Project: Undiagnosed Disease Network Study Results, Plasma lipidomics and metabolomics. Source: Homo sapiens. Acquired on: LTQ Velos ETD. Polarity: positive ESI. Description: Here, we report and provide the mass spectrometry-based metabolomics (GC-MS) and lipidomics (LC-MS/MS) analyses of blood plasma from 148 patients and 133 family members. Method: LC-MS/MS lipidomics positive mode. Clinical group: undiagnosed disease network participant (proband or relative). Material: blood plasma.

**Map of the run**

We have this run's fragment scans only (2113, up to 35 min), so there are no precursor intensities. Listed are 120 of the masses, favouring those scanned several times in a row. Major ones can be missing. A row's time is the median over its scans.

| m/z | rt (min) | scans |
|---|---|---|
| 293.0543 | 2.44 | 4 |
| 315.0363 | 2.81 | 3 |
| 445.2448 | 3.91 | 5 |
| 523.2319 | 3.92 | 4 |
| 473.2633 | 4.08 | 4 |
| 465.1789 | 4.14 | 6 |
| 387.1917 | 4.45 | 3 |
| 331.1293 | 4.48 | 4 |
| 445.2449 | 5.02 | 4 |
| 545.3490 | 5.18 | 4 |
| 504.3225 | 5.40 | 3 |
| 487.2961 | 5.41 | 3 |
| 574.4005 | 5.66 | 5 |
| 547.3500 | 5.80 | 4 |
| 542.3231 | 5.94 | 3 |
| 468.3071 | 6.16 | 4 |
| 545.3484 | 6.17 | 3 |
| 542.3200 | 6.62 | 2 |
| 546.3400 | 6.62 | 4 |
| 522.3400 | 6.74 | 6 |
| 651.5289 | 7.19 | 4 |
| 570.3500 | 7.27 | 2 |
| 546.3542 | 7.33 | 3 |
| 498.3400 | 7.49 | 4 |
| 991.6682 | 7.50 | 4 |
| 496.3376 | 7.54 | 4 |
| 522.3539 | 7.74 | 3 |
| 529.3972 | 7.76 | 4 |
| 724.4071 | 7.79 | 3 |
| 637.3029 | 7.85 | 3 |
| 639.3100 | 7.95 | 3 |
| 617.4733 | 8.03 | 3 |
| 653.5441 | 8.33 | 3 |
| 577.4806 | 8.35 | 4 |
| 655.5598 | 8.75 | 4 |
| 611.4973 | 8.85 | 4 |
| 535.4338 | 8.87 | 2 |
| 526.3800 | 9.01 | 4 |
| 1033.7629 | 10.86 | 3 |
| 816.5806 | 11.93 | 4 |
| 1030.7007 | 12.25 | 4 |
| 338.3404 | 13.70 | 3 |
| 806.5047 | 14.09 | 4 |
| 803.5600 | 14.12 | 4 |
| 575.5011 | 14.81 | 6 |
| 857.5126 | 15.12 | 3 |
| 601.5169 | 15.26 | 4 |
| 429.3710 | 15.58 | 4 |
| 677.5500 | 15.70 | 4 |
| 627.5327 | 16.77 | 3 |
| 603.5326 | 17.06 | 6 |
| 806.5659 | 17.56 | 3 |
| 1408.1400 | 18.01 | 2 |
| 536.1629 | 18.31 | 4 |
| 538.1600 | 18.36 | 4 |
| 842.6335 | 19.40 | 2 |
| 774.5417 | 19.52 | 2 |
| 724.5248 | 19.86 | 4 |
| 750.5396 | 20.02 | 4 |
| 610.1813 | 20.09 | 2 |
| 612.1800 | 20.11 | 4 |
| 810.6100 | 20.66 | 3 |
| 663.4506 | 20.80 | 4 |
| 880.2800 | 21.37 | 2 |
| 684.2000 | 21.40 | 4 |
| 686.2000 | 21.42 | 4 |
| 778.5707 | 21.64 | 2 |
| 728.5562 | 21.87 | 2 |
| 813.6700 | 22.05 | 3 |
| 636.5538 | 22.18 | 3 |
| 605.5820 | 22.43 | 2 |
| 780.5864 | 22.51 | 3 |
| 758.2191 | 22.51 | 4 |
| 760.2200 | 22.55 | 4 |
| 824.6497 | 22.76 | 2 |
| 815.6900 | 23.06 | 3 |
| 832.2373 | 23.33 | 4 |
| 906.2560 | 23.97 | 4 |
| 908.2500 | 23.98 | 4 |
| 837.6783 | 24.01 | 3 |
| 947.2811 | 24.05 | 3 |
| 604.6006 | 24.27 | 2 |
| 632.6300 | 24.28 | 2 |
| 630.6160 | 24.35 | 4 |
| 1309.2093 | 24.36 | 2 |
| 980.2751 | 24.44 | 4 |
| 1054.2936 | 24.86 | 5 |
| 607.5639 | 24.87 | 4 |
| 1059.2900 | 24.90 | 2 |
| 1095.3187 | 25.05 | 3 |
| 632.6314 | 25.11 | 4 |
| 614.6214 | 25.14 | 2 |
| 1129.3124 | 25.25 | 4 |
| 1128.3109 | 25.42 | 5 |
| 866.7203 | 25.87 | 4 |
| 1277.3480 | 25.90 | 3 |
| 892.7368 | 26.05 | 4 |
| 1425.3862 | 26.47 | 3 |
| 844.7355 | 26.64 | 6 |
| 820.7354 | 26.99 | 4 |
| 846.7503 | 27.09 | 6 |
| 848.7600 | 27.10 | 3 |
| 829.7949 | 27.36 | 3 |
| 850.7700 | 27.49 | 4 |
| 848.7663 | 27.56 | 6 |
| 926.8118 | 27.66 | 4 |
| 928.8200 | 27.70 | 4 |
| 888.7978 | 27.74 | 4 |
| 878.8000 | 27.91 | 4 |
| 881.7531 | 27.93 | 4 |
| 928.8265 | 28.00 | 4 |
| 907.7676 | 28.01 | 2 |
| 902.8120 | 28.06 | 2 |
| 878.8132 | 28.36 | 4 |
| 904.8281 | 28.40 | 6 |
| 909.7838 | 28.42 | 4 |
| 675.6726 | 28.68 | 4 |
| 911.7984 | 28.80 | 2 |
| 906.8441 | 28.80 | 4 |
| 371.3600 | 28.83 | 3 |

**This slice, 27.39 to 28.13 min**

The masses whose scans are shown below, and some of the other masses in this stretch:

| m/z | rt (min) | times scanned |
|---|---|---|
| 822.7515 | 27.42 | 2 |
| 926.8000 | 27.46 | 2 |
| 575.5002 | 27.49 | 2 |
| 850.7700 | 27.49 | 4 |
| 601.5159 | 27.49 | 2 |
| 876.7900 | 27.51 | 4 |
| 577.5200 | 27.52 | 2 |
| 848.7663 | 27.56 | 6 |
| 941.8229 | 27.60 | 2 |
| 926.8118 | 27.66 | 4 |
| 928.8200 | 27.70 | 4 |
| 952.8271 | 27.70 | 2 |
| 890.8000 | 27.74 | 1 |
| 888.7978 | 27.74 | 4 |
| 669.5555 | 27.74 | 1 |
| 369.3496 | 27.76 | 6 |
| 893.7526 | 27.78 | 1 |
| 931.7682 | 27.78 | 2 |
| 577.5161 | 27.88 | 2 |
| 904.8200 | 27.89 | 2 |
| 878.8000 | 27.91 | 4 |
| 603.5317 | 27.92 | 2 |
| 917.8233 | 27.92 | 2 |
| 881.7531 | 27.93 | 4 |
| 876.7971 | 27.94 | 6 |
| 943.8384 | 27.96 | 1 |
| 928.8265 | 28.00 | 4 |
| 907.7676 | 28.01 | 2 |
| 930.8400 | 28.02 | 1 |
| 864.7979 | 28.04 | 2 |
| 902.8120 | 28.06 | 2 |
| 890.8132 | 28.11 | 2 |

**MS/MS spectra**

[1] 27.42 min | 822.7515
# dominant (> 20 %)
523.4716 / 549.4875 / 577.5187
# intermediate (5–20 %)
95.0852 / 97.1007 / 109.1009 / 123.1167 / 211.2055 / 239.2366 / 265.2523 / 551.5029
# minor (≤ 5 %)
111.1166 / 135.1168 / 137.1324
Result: triacylglycerol; TG 48:1; C51H96O6; [M+NH4]+.
Peak assignments: 95.0852: C7H11+; 97.1007: C7H13+; 109.1009: C8H13+; 111.1166: C8H15+; 123.1167: C9H15+; 135.1168: C10H15+; 137.1324: C10H17+; 211.2055: C14H27O+; 239.2366: C16H31O+; 265.2523: C18H33O+; 523.4716: C33H63O4+; 549.4875: C35H65O4+; 551.5029: C35H67O4+; 577.5187: C37H69O4+

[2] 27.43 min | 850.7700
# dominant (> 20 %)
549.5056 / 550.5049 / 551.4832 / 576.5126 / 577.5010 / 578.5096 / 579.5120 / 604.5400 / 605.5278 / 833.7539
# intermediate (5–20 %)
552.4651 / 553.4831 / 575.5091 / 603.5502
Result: Ion formula probably C53H102NO6+. What was isolated is the M+2 isotope of that ion.

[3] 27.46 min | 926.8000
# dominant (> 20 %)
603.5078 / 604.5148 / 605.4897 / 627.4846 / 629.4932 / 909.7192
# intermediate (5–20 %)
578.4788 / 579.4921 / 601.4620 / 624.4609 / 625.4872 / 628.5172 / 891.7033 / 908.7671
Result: Ion formula probably C59H106NO6+. What was isolated is the M+2 isotope of that ion.

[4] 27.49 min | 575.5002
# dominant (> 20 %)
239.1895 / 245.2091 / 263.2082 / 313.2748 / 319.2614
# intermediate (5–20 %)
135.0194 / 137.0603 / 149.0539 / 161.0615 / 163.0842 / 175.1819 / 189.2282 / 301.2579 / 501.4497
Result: Ion formula probably C37H67O4+.

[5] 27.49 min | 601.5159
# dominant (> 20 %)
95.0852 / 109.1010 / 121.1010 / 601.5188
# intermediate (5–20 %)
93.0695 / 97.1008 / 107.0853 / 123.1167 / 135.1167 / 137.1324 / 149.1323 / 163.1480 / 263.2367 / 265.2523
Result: Ion formula probably C39H69O4+.
Peak assignments: 93.0695: C7H9+; 95.0852: C7H11+; 97.1008: C7H13+; 107.0853: C8H11+; 109.1010: C8H13+; 121.1010: C9H13+; 123.1167: C9H15+; 135.1167: C10H15+; 137.1324: C10H17+; 149.1323: C11H17+; 163.1480: C12H19+; 263.2367: C18H31O+; 265.2523: C18H33O+; 601.5188: precursor

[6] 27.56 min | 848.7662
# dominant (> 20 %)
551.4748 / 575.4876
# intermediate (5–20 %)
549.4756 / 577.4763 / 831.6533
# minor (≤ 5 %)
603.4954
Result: Ion formula probably C53H102NO6+. Likely class: Glycerolipids.
Peak assignments: 549.4756: C34H63NO4+•; 575.4876: C36H65NO4+•

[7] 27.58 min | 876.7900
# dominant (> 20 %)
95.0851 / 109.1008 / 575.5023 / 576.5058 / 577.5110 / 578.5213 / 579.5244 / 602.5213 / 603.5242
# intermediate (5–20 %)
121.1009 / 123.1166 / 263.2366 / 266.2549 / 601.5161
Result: Ion formula probably C55H104NO6+. What was isolated is the M+2 isotope of that ion.

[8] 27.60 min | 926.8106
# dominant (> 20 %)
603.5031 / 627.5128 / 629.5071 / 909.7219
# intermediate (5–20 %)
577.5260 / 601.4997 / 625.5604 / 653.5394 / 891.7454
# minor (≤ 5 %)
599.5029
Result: The ion is C59H108NO6+. This scan alone may not settle the call. Some main peaks are unassigned, so the spectrum may be mixed.

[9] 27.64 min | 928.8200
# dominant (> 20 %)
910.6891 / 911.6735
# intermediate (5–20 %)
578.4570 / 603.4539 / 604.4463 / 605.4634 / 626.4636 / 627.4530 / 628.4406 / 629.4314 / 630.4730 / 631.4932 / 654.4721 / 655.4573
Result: Ion formula probably C59H108NO6+. What was isolated is the M+2 isotope of that ion.

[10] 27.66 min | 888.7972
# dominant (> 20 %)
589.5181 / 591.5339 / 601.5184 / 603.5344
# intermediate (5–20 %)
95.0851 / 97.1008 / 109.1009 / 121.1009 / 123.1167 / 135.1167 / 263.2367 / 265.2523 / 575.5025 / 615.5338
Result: triacylglycerol; TG 53:3; C56H102O6; [M+NH4]+.
Peak assignments: 95.0851: C7H11+; 97.1008: C7H13+; 109.1009: C8H13+; 121.1009: C9H13+; 123.1167: C9H15+; 135.1167: C10H15+; 263.2367: C18H31O+; 265.2523: C18H33O+; 575.5025: C37H67O4+; 589.5181: C38H69O4+; 591.5339: C38H71O4+; 601.5184: C39H69O4+; 603.5344: C39H71O4+; 615.5338: C40H71O4+

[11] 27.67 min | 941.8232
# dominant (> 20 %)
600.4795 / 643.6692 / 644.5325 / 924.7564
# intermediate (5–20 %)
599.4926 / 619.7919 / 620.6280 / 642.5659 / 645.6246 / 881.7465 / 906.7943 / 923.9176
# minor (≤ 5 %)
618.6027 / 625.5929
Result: Ion formula probably C59H109N2O6+. This ion alone may not settle the call.

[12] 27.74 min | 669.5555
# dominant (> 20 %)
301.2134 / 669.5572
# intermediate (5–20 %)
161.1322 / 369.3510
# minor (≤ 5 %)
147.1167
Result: Tentatively the lipid CE 18:3 (C45H74O2, [M+Na]+).
Peak assignments: 147.1167: C11H15+; 161.1322: C12H17+; 301.2134: C18H30NaO2+; 369.3510: C27H45+; 669.5572: precursor

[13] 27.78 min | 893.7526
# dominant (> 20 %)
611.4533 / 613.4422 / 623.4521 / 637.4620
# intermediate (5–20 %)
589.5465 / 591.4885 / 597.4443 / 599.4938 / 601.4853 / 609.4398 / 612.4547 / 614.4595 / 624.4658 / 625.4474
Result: Comes out with scan 10, and the two masses fit one molecule, C56H102O6, as [M+NH4]+ there and [M+Na]+ here. That would make the ion C56H102NaO6+.

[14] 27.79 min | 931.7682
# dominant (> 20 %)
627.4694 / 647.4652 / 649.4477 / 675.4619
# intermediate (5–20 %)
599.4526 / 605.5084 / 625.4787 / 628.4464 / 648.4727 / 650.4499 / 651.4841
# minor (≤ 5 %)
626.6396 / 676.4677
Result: The ion is C59H104NaO6+. This scan alone may not settle the call.

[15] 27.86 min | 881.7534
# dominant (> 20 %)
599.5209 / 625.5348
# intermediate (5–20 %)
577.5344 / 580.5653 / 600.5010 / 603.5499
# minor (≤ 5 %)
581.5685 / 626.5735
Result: C55H102NaO6+; most likely C55H102O6 as [M+Na]+. No structure assigned. Likely class: Glycerolipids. This scan alone may not settle the call.
Peak assignments: 599.5209: C36H71O6+; 625.5348: C36H74NaO6+

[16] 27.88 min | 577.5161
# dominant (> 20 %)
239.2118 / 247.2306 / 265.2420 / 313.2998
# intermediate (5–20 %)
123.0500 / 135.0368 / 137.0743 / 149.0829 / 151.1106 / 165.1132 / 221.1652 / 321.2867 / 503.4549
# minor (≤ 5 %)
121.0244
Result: The ion is C37H69O4+. This scan alone may not settle the call. Some main peaks are unassigned, so the spectrum may be mixed.

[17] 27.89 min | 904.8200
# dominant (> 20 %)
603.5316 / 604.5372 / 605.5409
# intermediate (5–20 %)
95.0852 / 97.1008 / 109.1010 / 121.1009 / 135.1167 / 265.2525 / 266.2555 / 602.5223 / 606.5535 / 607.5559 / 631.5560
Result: The ion is C57H108NO6+. What was isolated is the M+2 isotope of that ion.

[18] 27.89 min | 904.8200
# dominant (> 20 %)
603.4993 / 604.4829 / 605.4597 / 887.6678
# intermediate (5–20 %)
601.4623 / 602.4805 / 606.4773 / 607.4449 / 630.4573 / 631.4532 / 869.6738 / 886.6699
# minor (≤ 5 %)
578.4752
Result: Ion formula probably C57H108NO6+. What was isolated is the M+2 isotope of that ion.

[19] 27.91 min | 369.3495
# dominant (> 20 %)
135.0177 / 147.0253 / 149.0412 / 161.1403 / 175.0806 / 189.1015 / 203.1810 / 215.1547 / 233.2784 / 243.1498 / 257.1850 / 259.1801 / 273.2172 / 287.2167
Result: Ion formula probably C27H45+. This scan alone may not settle the call. Some main peaks are unassigned, so the spectrum may be mixed.

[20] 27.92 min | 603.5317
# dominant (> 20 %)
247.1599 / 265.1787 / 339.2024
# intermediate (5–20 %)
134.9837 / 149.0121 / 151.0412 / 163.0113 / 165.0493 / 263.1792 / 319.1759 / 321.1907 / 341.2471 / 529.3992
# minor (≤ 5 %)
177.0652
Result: Ion formula probably C39H71O4+.

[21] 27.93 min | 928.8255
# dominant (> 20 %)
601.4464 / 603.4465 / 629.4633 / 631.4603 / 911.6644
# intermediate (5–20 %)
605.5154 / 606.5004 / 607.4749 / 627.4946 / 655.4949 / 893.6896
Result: Ion formula probably C59H110NO6+. This scan alone may not settle the call. Some main peaks are unassigned, so the spectrum may be mixed.

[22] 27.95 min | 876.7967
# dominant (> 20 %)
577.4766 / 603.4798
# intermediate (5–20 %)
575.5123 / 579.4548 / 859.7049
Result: The ion is C55H106NO6+. This scan alone may not settle the call. Some main peaks are unassigned, so the spectrum may be mixed.

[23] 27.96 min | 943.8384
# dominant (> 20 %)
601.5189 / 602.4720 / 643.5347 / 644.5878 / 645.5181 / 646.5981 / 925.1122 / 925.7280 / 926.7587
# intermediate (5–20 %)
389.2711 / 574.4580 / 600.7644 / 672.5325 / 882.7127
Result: The ion is C59H111N2O6+. This ion alone may not settle the call.

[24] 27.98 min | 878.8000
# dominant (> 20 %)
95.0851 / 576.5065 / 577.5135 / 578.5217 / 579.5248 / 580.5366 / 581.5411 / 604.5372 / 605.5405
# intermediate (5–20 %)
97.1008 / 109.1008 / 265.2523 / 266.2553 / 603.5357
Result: Low-mass fragments fit 109.1008 C8H13+, 97.1008 C7H13+, 95.0851 C7H11+. No formula scored well. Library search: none.

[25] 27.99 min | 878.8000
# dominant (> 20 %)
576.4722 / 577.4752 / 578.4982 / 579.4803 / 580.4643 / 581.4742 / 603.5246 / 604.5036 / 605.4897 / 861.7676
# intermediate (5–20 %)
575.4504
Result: Ion formula probably C55H106NO6+. What was isolated is the M+2 isotope of that ion.

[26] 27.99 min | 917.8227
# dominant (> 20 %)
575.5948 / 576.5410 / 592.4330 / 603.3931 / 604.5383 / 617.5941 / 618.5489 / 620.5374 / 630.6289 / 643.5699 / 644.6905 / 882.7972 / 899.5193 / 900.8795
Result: Ion formula probably C57H109N2O6+. This ion alone may not settle the call.

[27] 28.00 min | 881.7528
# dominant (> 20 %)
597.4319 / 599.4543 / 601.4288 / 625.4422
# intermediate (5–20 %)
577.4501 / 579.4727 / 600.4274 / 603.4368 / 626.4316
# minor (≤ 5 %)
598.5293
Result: The ion is C55H102NaO6+. This scan alone may not settle the call. Some main peaks are unassigned, so the spectrum may be mixed.

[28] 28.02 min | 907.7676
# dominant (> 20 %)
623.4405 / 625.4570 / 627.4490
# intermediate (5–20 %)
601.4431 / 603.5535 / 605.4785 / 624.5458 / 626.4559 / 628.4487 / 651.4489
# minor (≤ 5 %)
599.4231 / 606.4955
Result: The ion is C57H104NaO6+. This scan alone may not settle the call.

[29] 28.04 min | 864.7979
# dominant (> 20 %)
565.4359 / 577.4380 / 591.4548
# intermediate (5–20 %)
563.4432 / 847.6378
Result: The ion is C54H106NO6+. This scan alone may not settle the call. Some main peaks are unassigned, so the spectrum may be mixed.

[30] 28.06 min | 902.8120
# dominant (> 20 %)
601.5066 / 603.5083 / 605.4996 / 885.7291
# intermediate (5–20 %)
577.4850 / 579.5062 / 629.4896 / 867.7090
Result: Ion formula probably C57H108NO6+. Some main peaks are unassigned, so the spectrum may be mixed.

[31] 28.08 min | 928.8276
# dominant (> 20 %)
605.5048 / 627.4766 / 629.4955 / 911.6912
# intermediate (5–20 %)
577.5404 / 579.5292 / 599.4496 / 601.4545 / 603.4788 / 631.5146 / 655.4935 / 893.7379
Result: Ion formula probably C59H110NO6+. Some main peaks are unassigned, so the spectrum may be mixed.

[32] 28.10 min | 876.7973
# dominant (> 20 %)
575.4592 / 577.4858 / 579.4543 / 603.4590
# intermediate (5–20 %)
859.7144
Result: Ion formula probably C55H106NO6+.

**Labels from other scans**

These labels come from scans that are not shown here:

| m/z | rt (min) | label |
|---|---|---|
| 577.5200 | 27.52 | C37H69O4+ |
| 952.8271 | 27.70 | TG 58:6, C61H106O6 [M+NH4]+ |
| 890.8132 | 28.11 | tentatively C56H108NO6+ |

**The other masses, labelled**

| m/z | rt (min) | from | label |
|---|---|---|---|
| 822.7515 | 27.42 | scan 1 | TG 48:1, C51H96O6 [M+NH4]+ |
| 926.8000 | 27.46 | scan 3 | perhaps an isotope peak of C59H106NO6+ |
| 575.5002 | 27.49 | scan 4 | tentatively C37H67O4+ |
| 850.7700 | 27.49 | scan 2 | perhaps an isotope peak of C53H102NO6+ |
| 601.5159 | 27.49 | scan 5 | tentatively C39H69O4+ |
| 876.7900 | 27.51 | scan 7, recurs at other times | perhaps an isotope peak of C55H104NO6+ (perhaps background, or a peak's tail) |
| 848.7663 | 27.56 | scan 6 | tentatively C53H102NO6+ |
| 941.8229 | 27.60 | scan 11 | tentatively C59H109N2O6+ |
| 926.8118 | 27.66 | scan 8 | probably C59H108NO6+ (the spectrum may be mixed) |
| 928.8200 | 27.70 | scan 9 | perhaps an isotope peak of C59H108NO6+ |
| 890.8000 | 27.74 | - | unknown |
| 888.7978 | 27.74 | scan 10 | TG 53:3, C56H102O6 [M+NH4]+ |
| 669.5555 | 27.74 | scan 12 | tentatively CE 18:3, C45H74O2 [M+Na]+ |
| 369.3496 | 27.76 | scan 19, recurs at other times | tentatively C27H45+ (the spectrum may be mixed) (perhaps background, or a peak's tail) |
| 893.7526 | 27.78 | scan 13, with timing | probably [M+Na]+ of the molecule that gives 888.7978 (TG 53:3) |
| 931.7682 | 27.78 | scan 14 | probably C59H104NaO6+ |
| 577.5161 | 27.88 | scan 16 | probably C37H69O4+ (the spectrum may be mixed) |
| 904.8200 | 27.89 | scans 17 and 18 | perhaps an isotope peak of C57H108NO6+ |
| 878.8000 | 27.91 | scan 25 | perhaps an isotope peak of C55H106NO6+ |
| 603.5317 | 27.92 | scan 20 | tentatively C39H71O4+ |
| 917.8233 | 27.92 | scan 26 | tentatively C57H109N2O6+ |
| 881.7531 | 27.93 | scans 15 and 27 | probably C55H102O6 [M+Na]+ |
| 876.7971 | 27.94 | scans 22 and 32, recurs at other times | probably C55H106NO6+ (the spectrum may be mixed) (perhaps background, or a peak's tail) |
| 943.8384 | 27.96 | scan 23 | probably C59H111N2O6+ |
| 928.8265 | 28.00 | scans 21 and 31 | tentatively C59H110NO6+ (the spectrum may be mixed) |
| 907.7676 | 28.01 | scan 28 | probably C57H104NaO6+ |
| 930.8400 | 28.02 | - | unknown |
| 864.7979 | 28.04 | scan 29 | probably C54H106NO6+ (the spectrum may be mixed) |
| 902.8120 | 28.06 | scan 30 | tentatively C57H108NO6+ (the spectrum may be mixed) |

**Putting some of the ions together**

- At 27.74 min, 2 masses probably come from one molecule, TG 53:3 (C56H102O6): 888.7978 [M+NH4]+ and 893.7526 [M+Na]+.